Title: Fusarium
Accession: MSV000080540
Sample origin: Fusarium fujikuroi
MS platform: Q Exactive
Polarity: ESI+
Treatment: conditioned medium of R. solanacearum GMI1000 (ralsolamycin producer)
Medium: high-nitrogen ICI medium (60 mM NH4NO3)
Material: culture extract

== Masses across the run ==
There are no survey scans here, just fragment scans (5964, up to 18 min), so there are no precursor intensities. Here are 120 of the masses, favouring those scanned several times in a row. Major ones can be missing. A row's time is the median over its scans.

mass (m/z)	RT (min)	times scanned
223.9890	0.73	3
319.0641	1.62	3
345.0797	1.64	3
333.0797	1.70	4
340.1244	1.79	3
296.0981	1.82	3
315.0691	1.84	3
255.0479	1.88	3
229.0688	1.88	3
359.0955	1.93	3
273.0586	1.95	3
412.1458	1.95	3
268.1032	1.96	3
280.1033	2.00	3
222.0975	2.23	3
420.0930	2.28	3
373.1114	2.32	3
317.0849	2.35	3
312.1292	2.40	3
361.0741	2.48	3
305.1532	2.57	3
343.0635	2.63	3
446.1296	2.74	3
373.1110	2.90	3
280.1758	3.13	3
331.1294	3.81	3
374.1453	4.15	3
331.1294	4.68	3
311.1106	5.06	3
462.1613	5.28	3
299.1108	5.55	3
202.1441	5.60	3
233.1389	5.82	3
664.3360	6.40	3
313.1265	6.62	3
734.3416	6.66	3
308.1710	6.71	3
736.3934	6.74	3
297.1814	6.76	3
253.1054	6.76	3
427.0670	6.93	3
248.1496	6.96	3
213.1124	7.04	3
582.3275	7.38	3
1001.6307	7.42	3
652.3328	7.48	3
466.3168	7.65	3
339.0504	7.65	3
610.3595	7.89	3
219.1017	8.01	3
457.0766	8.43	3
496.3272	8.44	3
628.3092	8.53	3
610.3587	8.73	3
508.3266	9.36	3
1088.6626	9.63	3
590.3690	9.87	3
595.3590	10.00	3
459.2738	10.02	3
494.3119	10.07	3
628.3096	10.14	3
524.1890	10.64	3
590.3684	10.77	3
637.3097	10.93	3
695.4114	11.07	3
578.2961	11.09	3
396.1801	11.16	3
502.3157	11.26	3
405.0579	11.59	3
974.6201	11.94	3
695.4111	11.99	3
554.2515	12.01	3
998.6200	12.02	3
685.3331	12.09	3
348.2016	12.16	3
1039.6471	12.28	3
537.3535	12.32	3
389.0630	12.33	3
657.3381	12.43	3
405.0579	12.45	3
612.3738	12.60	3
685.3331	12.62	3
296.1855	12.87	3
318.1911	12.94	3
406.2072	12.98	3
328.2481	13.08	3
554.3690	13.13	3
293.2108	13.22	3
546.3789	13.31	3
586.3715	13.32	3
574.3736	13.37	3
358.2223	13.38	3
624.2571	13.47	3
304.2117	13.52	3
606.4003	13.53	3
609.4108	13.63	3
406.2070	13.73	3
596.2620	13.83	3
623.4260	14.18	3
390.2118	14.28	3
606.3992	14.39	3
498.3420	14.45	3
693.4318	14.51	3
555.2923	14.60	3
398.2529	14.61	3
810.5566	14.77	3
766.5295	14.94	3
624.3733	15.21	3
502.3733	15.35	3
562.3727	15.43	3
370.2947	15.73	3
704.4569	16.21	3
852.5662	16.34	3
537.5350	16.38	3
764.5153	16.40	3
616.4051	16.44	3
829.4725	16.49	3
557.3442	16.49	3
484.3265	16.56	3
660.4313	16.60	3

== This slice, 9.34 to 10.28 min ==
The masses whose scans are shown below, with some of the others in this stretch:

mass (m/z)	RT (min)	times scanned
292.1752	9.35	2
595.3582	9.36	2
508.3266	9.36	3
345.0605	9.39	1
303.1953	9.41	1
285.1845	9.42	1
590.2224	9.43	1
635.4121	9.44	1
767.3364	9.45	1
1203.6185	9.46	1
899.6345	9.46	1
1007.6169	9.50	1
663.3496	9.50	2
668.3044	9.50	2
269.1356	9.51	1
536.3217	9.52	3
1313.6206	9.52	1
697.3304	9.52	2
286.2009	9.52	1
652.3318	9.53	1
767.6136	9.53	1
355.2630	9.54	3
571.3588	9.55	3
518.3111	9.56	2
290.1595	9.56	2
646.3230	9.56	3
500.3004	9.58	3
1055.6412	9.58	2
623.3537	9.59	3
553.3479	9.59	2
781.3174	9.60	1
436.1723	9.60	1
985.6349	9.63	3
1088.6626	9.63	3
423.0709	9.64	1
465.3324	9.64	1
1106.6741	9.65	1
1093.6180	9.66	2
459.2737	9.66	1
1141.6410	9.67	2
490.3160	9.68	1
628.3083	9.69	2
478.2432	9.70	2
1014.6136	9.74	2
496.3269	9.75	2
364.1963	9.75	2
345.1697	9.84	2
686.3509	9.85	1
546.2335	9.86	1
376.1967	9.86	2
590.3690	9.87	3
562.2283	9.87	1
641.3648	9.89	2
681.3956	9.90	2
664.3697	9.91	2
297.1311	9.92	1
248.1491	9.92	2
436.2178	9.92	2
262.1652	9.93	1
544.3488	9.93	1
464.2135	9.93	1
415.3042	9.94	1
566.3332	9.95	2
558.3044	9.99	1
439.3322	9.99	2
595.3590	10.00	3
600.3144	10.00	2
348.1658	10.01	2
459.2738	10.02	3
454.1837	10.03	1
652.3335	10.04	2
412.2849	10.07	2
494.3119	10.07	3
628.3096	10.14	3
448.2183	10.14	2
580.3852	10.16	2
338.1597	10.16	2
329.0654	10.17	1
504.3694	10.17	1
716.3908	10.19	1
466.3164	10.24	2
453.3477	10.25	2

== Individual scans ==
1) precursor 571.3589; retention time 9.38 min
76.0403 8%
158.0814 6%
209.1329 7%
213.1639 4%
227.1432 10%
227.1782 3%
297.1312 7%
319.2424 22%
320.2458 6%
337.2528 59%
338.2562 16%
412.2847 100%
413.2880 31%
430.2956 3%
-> Best ion formula, uncertain: C29H51N2O9+.

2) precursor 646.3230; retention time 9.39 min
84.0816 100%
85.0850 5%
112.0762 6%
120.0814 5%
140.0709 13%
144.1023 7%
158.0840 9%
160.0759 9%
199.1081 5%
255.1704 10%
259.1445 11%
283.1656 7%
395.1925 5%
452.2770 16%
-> Likely formula C35H43N5O7 ([M+H]+, ion C35H44N5O7+). Estimated probability 0.85. Class: Carboxylic acids and derivatives.
Chance of each structure for C35H43N5O7 [M+H]+:
  apicidin F, COn1cc(CC2N=C(O)C(CCCCCC(=O)O)N=C(O)C3CCCCN3C(=O)C(Cc3ccccc3)N=C2O)c2ccccc21: 14%
  other: 86%
Annotated peaks:
  452.2770: C23H38N3O6+ (loss of C12H6N2O)
  395.1925: C18H27N4O6+
  283.1656: C14H23N2O4+
  259.1445: C15H19N2O2+
  255.1704: C13H23N2O3+
  199.1081: C9H15N2O3+
  160.0759: C10H10NO+
  144.1023: C7H14NO2+
  140.0709: C7H10NO2+
  120.0814: C8H10N+
  112.0762: C6H10NO+
  84.0816: C5H10N+

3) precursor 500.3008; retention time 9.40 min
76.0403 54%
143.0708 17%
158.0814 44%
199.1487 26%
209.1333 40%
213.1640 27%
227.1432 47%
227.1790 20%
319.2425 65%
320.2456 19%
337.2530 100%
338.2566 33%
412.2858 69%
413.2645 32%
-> Best ion formula, uncertain: C29H42NO6+. Another ion of the same compound would help confirm this. Estimated probability 0.76.
Annotated peaks:
  412.2858: C26H38NO3+ (loss of C3H4O3)
  337.2530: C24H33O+ (loss of C5H9NO5)
  319.2425: C24H31+ (loss of C5H11NO6)
  227.1432: C16H19O+
  213.1640: C16H21+
  209.1333: C16H17+
  199.1487: C15H19+
  158.0814: C7H12NO3+
  76.0403: C2H6NO2+

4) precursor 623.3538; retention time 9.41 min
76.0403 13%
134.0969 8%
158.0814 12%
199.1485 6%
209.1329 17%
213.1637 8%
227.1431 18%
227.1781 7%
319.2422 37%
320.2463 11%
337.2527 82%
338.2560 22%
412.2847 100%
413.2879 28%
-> Low-mass fragments fit 134.0969 C9H12N+. Ranked ion formulas (unconfirmed): C32H51N2O10+, score 0.16. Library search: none.

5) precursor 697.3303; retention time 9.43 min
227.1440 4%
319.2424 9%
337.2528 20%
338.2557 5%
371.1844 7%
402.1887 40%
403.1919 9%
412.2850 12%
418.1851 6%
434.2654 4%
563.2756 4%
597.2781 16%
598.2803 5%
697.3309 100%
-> Formula: undetermined. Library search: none.

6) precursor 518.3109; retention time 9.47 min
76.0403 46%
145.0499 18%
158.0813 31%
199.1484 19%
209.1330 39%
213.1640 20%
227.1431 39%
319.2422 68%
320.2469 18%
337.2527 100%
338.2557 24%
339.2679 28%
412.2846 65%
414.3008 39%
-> Ranked ion formulas (unconfirmed): C29H44NO7+, score 0.76. Under C29H44NO7+: fragment formulas: 414.3008 C26H40NO3+, 412.2846 C26H38NO3+, 337.2527 C24H33O+, 319.2422 C24H31+, 227.1431 C16H19O+, 213.1640 C16H21+, 209.1330 C16H17+, 199.1484 C15H19+, 158.0813 C7H12NO3+, 145.0499 C6H9O4+, 76.0403 C2H6NO2+. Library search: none. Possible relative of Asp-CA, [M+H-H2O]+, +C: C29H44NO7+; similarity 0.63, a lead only.

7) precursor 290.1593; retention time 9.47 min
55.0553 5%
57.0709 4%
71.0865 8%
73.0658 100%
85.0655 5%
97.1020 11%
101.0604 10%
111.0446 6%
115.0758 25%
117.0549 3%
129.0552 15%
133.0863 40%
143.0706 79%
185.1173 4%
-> Likely formula C13H20O6 ([M+NH4]+, ion C13H24NO6+). Estimated probability 0.85.
Annotated peaks:
  133.0863: C6H13O3+ (loss of C7H11NO3)
  129.0552: C6H9O3+ (loss of C7H15NO3)
  115.0758: C6H11O2+ (loss of C7H13NO4)
  111.0446: C6H7O2+ (loss of C7H17NO4)
  101.0604: C5H9O2+ (loss of C8H15NO4)
  97.1020: C7H13+ (loss of C6H11NO6)
  85.0655: C5H9O+
  73.0658: C4H9O+
  71.0865: C5H11+
  55.0553: C4H7+

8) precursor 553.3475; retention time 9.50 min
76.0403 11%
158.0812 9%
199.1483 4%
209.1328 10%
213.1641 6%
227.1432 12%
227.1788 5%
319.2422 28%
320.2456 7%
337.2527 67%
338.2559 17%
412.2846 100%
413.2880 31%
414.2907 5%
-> Best ion formula, uncertain: C29H49N2O8+.

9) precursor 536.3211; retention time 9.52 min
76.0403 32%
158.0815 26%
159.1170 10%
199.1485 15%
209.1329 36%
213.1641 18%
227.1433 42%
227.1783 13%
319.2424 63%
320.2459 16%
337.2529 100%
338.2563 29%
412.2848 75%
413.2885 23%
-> Best ion formula, uncertain: C27H47NNaO8+. Another ion of the same compound would help confirm this. Estimated probability 0.74.
Annotated peaks:
  319.2424: C24H31+
  227.1433: C16H19O+
  213.1641: C16H21+
  209.1329: C16H17+
  199.1485: C15H19+
  159.1170: C12H15+
  158.0815: C7H12NO3+
  76.0403: C2H6NO2+

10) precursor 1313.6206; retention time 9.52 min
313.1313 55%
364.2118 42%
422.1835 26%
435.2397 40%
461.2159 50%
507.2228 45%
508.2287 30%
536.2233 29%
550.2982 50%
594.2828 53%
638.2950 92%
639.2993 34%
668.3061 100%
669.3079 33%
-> Elutes with scan 2, and the two masses fit one molecule, C35H43N5O7, as [M+H]+ there and [2M+Na]+ here. So this ion is probably C70H86N10NaO14+.

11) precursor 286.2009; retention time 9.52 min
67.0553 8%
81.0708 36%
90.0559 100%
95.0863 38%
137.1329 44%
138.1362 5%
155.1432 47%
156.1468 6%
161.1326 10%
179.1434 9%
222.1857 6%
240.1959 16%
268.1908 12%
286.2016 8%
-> Composition C15H28NO4+; not identified further. Estimated probability 1.00. Class: Carboxylic acids and derivatives.
Annotated peaks:
  286.2016: C15H28NO4+ (precursor)
  268.1908: C15H26NO3+ (loss of H2O)
  240.1959: C14H26NO2+ (loss of CH2O2)
  222.1857: C14H24NO+ (loss of CH2O2 + H2O)
  179.1434: C12H19O+ (loss of C3H9NO3)
  161.1326: C12H17+
  155.1432: C10H19O+ (loss of C5H9NO3)
  137.1329: C10H17+ (loss of C5H11NO4)
  95.0863: C7H11+ (loss of C8H17NO4)
  90.0559: C3H8NO2+ (loss of C12H20O2)
  81.0708: C6H9+
  67.0553: C5H7+

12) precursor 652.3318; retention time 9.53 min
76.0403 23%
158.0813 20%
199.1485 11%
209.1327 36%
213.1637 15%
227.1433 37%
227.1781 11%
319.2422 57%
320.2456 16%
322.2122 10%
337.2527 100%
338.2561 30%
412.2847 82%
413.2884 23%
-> Formula: undetermined. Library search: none.

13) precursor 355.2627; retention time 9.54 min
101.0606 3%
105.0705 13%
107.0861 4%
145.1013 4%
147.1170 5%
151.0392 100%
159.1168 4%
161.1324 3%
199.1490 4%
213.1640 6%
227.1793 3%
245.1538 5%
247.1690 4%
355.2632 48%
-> Likely formula C24H38O4 ([M+H-2H2O]+, ion C24H35O2+). Much of the strong signal is not assigned to this ion.

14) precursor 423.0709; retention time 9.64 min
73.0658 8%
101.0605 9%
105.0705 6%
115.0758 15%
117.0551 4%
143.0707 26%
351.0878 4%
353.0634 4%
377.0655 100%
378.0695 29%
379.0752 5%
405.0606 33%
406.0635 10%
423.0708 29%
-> Composition C22H15O9+; not identified further. Estimated probability 0.91.
Annotated peaks:
  423.0708: C22H15O9+ (precursor)
  405.0606: C22H13O8+ (loss of H2O)
  377.0655: C21H13O7+ (loss of CH2O2)
  351.0878: C20H15O6+ (loss of C2O3)

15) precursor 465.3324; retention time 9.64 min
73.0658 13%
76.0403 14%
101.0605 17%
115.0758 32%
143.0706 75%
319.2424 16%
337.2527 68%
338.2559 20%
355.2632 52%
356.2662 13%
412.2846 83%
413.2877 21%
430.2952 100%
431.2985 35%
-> Likely formula C26H41NO5 ([M+NH4]+, ion C26H45N2O5+). Estimated probability 0.96. Class: Steroids and steroid derivatives.
Chance of each structure for C26H41NO5 [M+NH4]+:
  CC(CCC(=O)NCC(=O)O)C1CCC2C3CCC4CC(=O)CCC4(C)C3CC(O)C12C (in silico): 12%
  other: 88%
Annotated peaks:
  430.2952: C26H40NO4+ (loss of H2O + NH3)
  412.2846: C26H38NO3+ (loss of 2 H2O + NH3)
  355.2632: C24H35O2+
  337.2527: C24H33O+
  319.2424: C24H31+
  115.0758: C6H11O2+
  101.0605: C5H9O2+
  76.0403: C2H6NO2+
  73.0658: C4H9O+

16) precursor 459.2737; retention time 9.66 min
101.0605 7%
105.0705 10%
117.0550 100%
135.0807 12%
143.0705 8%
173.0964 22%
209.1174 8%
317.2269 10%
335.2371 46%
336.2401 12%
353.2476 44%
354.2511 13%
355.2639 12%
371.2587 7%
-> Best ion formula, uncertain: C27H39O6+. Estimated probability 0.81.
Annotated peaks:
  371.2587: C24H35O3+ (loss of C3H4O3)
  355.2639: C24H35O2+ (loss of C3H4O4)
  353.2476: C24H33O2+ (loss of C3H6O4)
  335.2371: C24H31O+ (loss of C3H8O5)
  317.2269: C24H29+
  209.1174: C12H17O3+
  173.0964: C12H13O+
  135.0807: C9H11O+
  117.0550: C5H9O3+
  105.0705: C8H9+
  101.0605: C5H9O2+

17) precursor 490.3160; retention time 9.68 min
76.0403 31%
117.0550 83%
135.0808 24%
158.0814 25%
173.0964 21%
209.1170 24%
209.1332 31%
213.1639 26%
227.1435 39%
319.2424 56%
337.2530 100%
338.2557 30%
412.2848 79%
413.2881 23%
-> Composition C28H44NO6+; not identified further. Estimated probability 0.97. Class: Steroids and steroid derivatives.
Annotated peaks:
  412.2848: C26H38NO3+ (loss of C2H6O3)
  337.2530: C24H33O+ (loss of C4H11NO5)
  227.1435: C16H19O+
  213.1639: C16H21+
  209.1332: C16H17+
  209.1170: C12H17O3+
  173.0964: C12H13O+
  158.0814: C7H12NO3+
  135.0808: C9H11O+
  117.0550: C5H9O3+
  76.0403: C2H6NO2+

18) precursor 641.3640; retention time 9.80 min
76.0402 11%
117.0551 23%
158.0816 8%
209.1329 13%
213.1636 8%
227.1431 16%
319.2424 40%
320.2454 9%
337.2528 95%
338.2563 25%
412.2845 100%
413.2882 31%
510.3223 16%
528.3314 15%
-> Low-mass fragments fit 158.0816 C7H12NO3+, 117.0551 C5H9O3+, 76.0402 C2H6NO2+. Ranked ion formulas (unconfirmed): C32H53N2O11+, score 0.25. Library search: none.

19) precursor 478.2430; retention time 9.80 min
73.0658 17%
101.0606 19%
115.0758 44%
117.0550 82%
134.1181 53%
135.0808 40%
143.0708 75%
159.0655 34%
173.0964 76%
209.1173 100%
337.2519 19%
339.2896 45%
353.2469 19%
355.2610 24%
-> Composition C25H36NO8+; not identified further. Estimated probability 0.99. Class: Benzene and substituted derivatives.
Annotated peaks:
  209.1173: C12H17O3+
  173.0964: C12H13O+
  159.0655: C7H11O4+
  135.0808: C9H11O+
  117.0550: C5H9O3+
  115.0758: C6H11O2+
  101.0606: C5H9O2+
  73.0658: C4H9O+

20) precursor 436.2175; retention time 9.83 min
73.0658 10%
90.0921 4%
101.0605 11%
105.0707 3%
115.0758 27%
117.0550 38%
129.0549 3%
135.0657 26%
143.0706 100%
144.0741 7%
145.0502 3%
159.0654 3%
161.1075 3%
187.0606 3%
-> Likely formula C19H30O10 ([M+NH4]+, ion C19H34NO10+). Estimated probability 0.93.
Annotated peaks:
  135.0657: C5H11O4+
  117.0550: C5H9O3+
  115.0758: C6H11O2+
  101.0605: C5H9O2+
  73.0658: C4H9O+

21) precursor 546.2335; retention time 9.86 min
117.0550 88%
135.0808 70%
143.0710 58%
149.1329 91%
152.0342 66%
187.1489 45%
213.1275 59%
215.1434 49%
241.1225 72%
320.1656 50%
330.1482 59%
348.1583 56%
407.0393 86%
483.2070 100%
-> Low-mass fragments fit 149.1329 C11H17+, 135.0808 C9H11O+, 117.0550 C5H9O3+. Formula: undetermined. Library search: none.

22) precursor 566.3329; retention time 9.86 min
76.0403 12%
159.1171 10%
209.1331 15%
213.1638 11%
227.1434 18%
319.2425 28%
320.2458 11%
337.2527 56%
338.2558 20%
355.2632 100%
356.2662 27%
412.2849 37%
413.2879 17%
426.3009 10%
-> Tentatively CC(CCC(=O)NCC(=O)O)C1CCC2C3C(O)CC4CC(OC(=O)CCC(=O)O)CCC4(C)C3CC(O)C12C or a related isomer (C30H47NO9, [M+H]+). Estimated probability 0.51. Class: Steroids and steroid derivatives.
Chance of each structure for C30H47NO9 [M+H]+:
  CC(CCC(=O)NCC(=O)O)C1CCC2C3C(O)CC4CC(OC(=O)CCC(=O)O)CCC4(C)C3CC(O)C12C: 35%
  other: 65%
Annotated peaks:
  426.3009: C27H40NO3+ (loss of C3H8O6)
  412.2849: C26H38NO3+ (loss of C4H10O6)
  355.2632: C24H35O2+
  337.2527: C24H33O+
  227.1434: C16H19O+
  213.1638: C16H21+
  209.1331: C16H17+
  159.1171: C12H15+
  76.0403: C2H6NO2+

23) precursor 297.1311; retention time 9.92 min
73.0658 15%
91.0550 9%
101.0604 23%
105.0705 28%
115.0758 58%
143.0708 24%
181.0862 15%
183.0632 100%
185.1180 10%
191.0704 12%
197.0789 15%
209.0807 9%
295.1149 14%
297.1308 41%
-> Likely formula C13H22O6 ([M+Na]+, ion C13H22NaO6+). Estimated probability 0.95.
Annotated peaks:
  297.1308: C13H22NaO6+ (precursor)
  209.0807: C11H13O4+
  197.0789: C8H14NaO4+ (loss of C5H8O2)
  191.0704: C11H11O3+
  185.1180: C10H17O3+ (loss of C3H5NaO3)
  183.0632: C7H12NaO4+ (loss of C6H10O2)
  181.0862: C10H13O3+
  115.0758: C6H11O2+ (loss of C7H11NaO4)
  105.0705: C8H9+
  101.0604: C5H9O2+ (loss of C8H13NaO4)
  91.0550: C7H7+
  73.0658: C4H9O+

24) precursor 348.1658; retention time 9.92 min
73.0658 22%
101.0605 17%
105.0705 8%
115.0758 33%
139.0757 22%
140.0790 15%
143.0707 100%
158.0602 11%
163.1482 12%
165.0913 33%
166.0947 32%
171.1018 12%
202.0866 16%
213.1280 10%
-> Best ion formula, uncertain: C15H26NO8+. A better scan would help confirm this. Estimated probability 0.73.
Annotated peaks:
  202.0866: C12H12NO2+
  171.1018: C9H15O3+ (loss of C6H11NO5)
  165.0913: C10H13O2+ (loss of C5H13NO6)
  163.1482: C12H19+ (loss of C3H7NO8)
  158.0602: C10H8NO+
  139.0757: C8H11O2+
  115.0758: C6H11O2+
  105.0705: C8H9+
  101.0605: C5H9O2+
  73.0658: C4H9O+

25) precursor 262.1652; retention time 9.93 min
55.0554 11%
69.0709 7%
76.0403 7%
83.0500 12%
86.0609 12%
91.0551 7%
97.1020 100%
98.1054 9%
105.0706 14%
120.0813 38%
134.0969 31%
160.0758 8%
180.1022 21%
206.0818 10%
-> Composition C12H24NO5+; not identified further. Estimated probability 0.91.
Annotated peaks:
  180.1022: C10H14NO2+
  160.0758: C10H10NO+
  105.0706: C8H9+
  97.1020: C7H13+ (loss of C5H11NO5)
  91.0551: C7H7+
  83.0500: C5H7O+ (loss of C7H17NO4)
  69.0709: C5H9+ (loss of C7H15NO5)
  55.0554: C4H7+

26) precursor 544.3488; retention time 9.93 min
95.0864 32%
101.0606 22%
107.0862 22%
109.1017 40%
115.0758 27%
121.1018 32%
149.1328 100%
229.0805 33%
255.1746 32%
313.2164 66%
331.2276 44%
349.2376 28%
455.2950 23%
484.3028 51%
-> Low-mass fragments fit 149.1328 C11H17+, 121.1018 C9H13+, 115.0758 C6H11O2+, 109.1017 C8H13+, 107.0862 C8H11+, 101.0606 C5H9O2+, 95.0864 C7H11+. Formula: undetermined. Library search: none.

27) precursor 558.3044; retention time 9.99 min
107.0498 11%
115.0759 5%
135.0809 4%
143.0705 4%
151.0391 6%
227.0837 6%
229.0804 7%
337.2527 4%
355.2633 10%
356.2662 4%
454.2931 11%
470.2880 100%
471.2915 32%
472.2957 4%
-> Low-mass fragments fit 115.0759 C6H11O2+, 107.0498 C7H7O+. Formula: undetermined. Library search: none.

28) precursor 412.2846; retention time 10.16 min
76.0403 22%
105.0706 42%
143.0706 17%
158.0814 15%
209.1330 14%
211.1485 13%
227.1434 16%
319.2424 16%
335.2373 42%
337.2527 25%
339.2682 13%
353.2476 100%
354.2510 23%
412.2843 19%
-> Likely formula C26H41NO5 ([M+H-2H2O]+, ion C26H38NO3+). Estimated probability 0.84.
Annotated peaks:
  412.2843: C26H38NO3+ (precursor)
  353.2476: C24H33O2+ (loss of C2H5NO)
  339.2682: C24H35O+ (loss of C2H3NO2)
  337.2527: C24H33O+ (loss of C2H5NO2)
  335.2373: C24H31O+ (loss of C2H7NO2)
  319.2424: C24H31+ (loss of C2H7NO3)
  227.1434: C16H19O+ (loss of C10H19NO2)
  211.1485: C16H19+
  209.1330: C16H17+
  158.0814: C7H12NO3+
  105.0706: C8H9+
  76.0403: C2H6NO2+

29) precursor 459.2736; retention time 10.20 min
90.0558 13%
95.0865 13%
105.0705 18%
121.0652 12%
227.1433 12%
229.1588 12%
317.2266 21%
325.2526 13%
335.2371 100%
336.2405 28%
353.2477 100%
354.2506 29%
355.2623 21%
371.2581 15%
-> Best ion formula, uncertain: C27H39O6+. Estimated probability 0.81.
Annotated peaks:
  371.2581: C24H35O3+ (loss of C3H4O3)
  353.2477: C24H33O2+ (loss of C3H6O4)
  335.2371: C24H31O+ (loss of C3H8O5)
  325.2526: C23H33O+ (loss of C4H6O5)
  317.2266: C24H29+
  229.1588: C16H21O+
  227.1433: C16H19O+
  121.0652: C8H9O+
  105.0705: C8H9+
  95.0865: C7H11+

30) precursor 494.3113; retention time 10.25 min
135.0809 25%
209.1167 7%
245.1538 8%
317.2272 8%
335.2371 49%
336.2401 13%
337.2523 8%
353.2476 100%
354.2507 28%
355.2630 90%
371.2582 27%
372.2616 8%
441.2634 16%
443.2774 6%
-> Ranked ion formulas (unconfirmed): C27H44NO7+, score 0.77. Under C27H44NO7+: peaks explained: 441.2634 C27H37O5+, 371.2582 C24H35O3+, 355.2630 C24H35O2+, 353.2476 C24H33O2+, 337.2523 C24H33O+, 335.2371 C24H31O+, 317.2272 C24H29+, 245.1538 C16H21O2+, 135.0809 C9H11O+. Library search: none.

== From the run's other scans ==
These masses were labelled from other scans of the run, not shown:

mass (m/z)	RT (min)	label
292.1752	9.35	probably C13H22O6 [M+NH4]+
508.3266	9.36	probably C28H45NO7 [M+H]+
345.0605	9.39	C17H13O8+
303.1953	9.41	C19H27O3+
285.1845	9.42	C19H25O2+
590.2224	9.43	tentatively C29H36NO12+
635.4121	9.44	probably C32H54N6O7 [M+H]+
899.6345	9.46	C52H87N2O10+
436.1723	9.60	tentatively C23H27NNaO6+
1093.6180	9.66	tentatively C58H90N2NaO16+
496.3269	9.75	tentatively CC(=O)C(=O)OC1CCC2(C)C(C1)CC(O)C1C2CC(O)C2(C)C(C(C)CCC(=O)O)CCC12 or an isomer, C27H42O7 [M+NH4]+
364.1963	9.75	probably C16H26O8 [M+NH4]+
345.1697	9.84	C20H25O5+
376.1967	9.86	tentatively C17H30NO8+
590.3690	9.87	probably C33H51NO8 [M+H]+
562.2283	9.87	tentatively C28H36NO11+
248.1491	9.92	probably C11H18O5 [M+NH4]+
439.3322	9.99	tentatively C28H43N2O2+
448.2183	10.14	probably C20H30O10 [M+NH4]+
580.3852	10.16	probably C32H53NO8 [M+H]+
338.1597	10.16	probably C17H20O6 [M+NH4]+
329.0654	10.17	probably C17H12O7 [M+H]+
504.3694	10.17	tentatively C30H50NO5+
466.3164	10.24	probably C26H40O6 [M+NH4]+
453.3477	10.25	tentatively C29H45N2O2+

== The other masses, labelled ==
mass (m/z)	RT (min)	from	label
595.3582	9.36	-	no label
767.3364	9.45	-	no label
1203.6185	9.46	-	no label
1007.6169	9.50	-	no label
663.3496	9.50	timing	probably [M+NH4]+ of the molecule that gives 646.3230 (C35H43N5O7)
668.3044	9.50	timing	probably [M+Na]+ of the molecule that gives 646.3230 (C35H43N5O7)
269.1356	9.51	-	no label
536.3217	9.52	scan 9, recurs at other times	tentatively C27H47NNaO8+ (perhaps background, or a peak's tail)
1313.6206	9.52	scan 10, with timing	probably [2M+Na]+ of the molecule that gives 646.3230 (C35H43N5O7)
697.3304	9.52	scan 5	no label
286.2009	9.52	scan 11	C15H28NO4+
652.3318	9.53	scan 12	no label
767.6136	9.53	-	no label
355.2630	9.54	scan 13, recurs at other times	probably C24H38O4 [M+H-2H2O]+ (the spectrum may be mixed) (perhaps background, or a peak's tail)
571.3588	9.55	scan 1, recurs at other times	tentatively C29H51N2O9+ (perhaps background, or a peak's tail)
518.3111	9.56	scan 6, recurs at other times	no label (perhaps background, or a peak's tail)
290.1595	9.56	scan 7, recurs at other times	probably C13H20O6 [M+NH4]+ (perhaps background, or a peak's tail)
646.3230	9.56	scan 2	probably C35H43N5O7 [M+H]+
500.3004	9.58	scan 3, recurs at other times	tentatively C29H42NO6+ (perhaps background, or a peak's tail)
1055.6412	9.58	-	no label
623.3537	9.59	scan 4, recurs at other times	no label (perhaps background, or a peak's tail)
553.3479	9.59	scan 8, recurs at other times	tentatively C29H49N2O8+ (perhaps background, or a peak's tail)
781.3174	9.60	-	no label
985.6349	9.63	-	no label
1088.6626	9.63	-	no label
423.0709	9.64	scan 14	C22H15O9+
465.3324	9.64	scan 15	probably C26H41NO5 [M+NH4]+
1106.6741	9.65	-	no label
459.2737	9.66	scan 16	tentatively C27H39O6+
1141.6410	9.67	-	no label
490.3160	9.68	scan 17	C28H44NO6+
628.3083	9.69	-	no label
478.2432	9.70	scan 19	C25H36NO8+
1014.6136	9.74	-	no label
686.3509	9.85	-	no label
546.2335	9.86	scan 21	no label
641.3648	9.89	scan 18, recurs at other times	no label (perhaps background, or a peak's tail)
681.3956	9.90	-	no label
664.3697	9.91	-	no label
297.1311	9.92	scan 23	probably C13H22O6 [M+Na]+
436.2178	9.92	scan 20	probably C19H30O10 [M+NH4]+
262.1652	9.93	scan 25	C12H24NO5+
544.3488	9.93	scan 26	no label
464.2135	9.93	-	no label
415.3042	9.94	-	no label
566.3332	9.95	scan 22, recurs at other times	tentatively CC(CCC(=O)NCC(=O)O)C1CCC2C3C(O)CC4CC(OC(=O)CCC(=O)O)CCC4(C)C3CC(O)C12C or an isomer, C30H47NO9 [M+H]+ (perhaps background, or a peak's tail)
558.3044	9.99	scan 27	no label
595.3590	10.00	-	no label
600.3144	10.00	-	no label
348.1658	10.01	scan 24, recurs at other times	tentatively C15H26NO8+ (perhaps background, or a peak's tail)
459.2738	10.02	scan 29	tentatively C27H39O6+
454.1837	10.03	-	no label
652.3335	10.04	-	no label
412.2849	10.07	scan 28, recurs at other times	probably C26H41NO5 [M+H-2H2O]+ (perhaps background, or a peak's tail)
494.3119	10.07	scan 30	no label
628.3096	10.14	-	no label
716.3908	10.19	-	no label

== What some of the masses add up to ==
- At 9.56 min, 4 masses probably come from one molecule, C35H43N5O7: 646.3230 [M+H]+, 668.3044 [M+Na]+, 663.3496 [M+NH4]+ and 1313.6206 [2M+Na]+.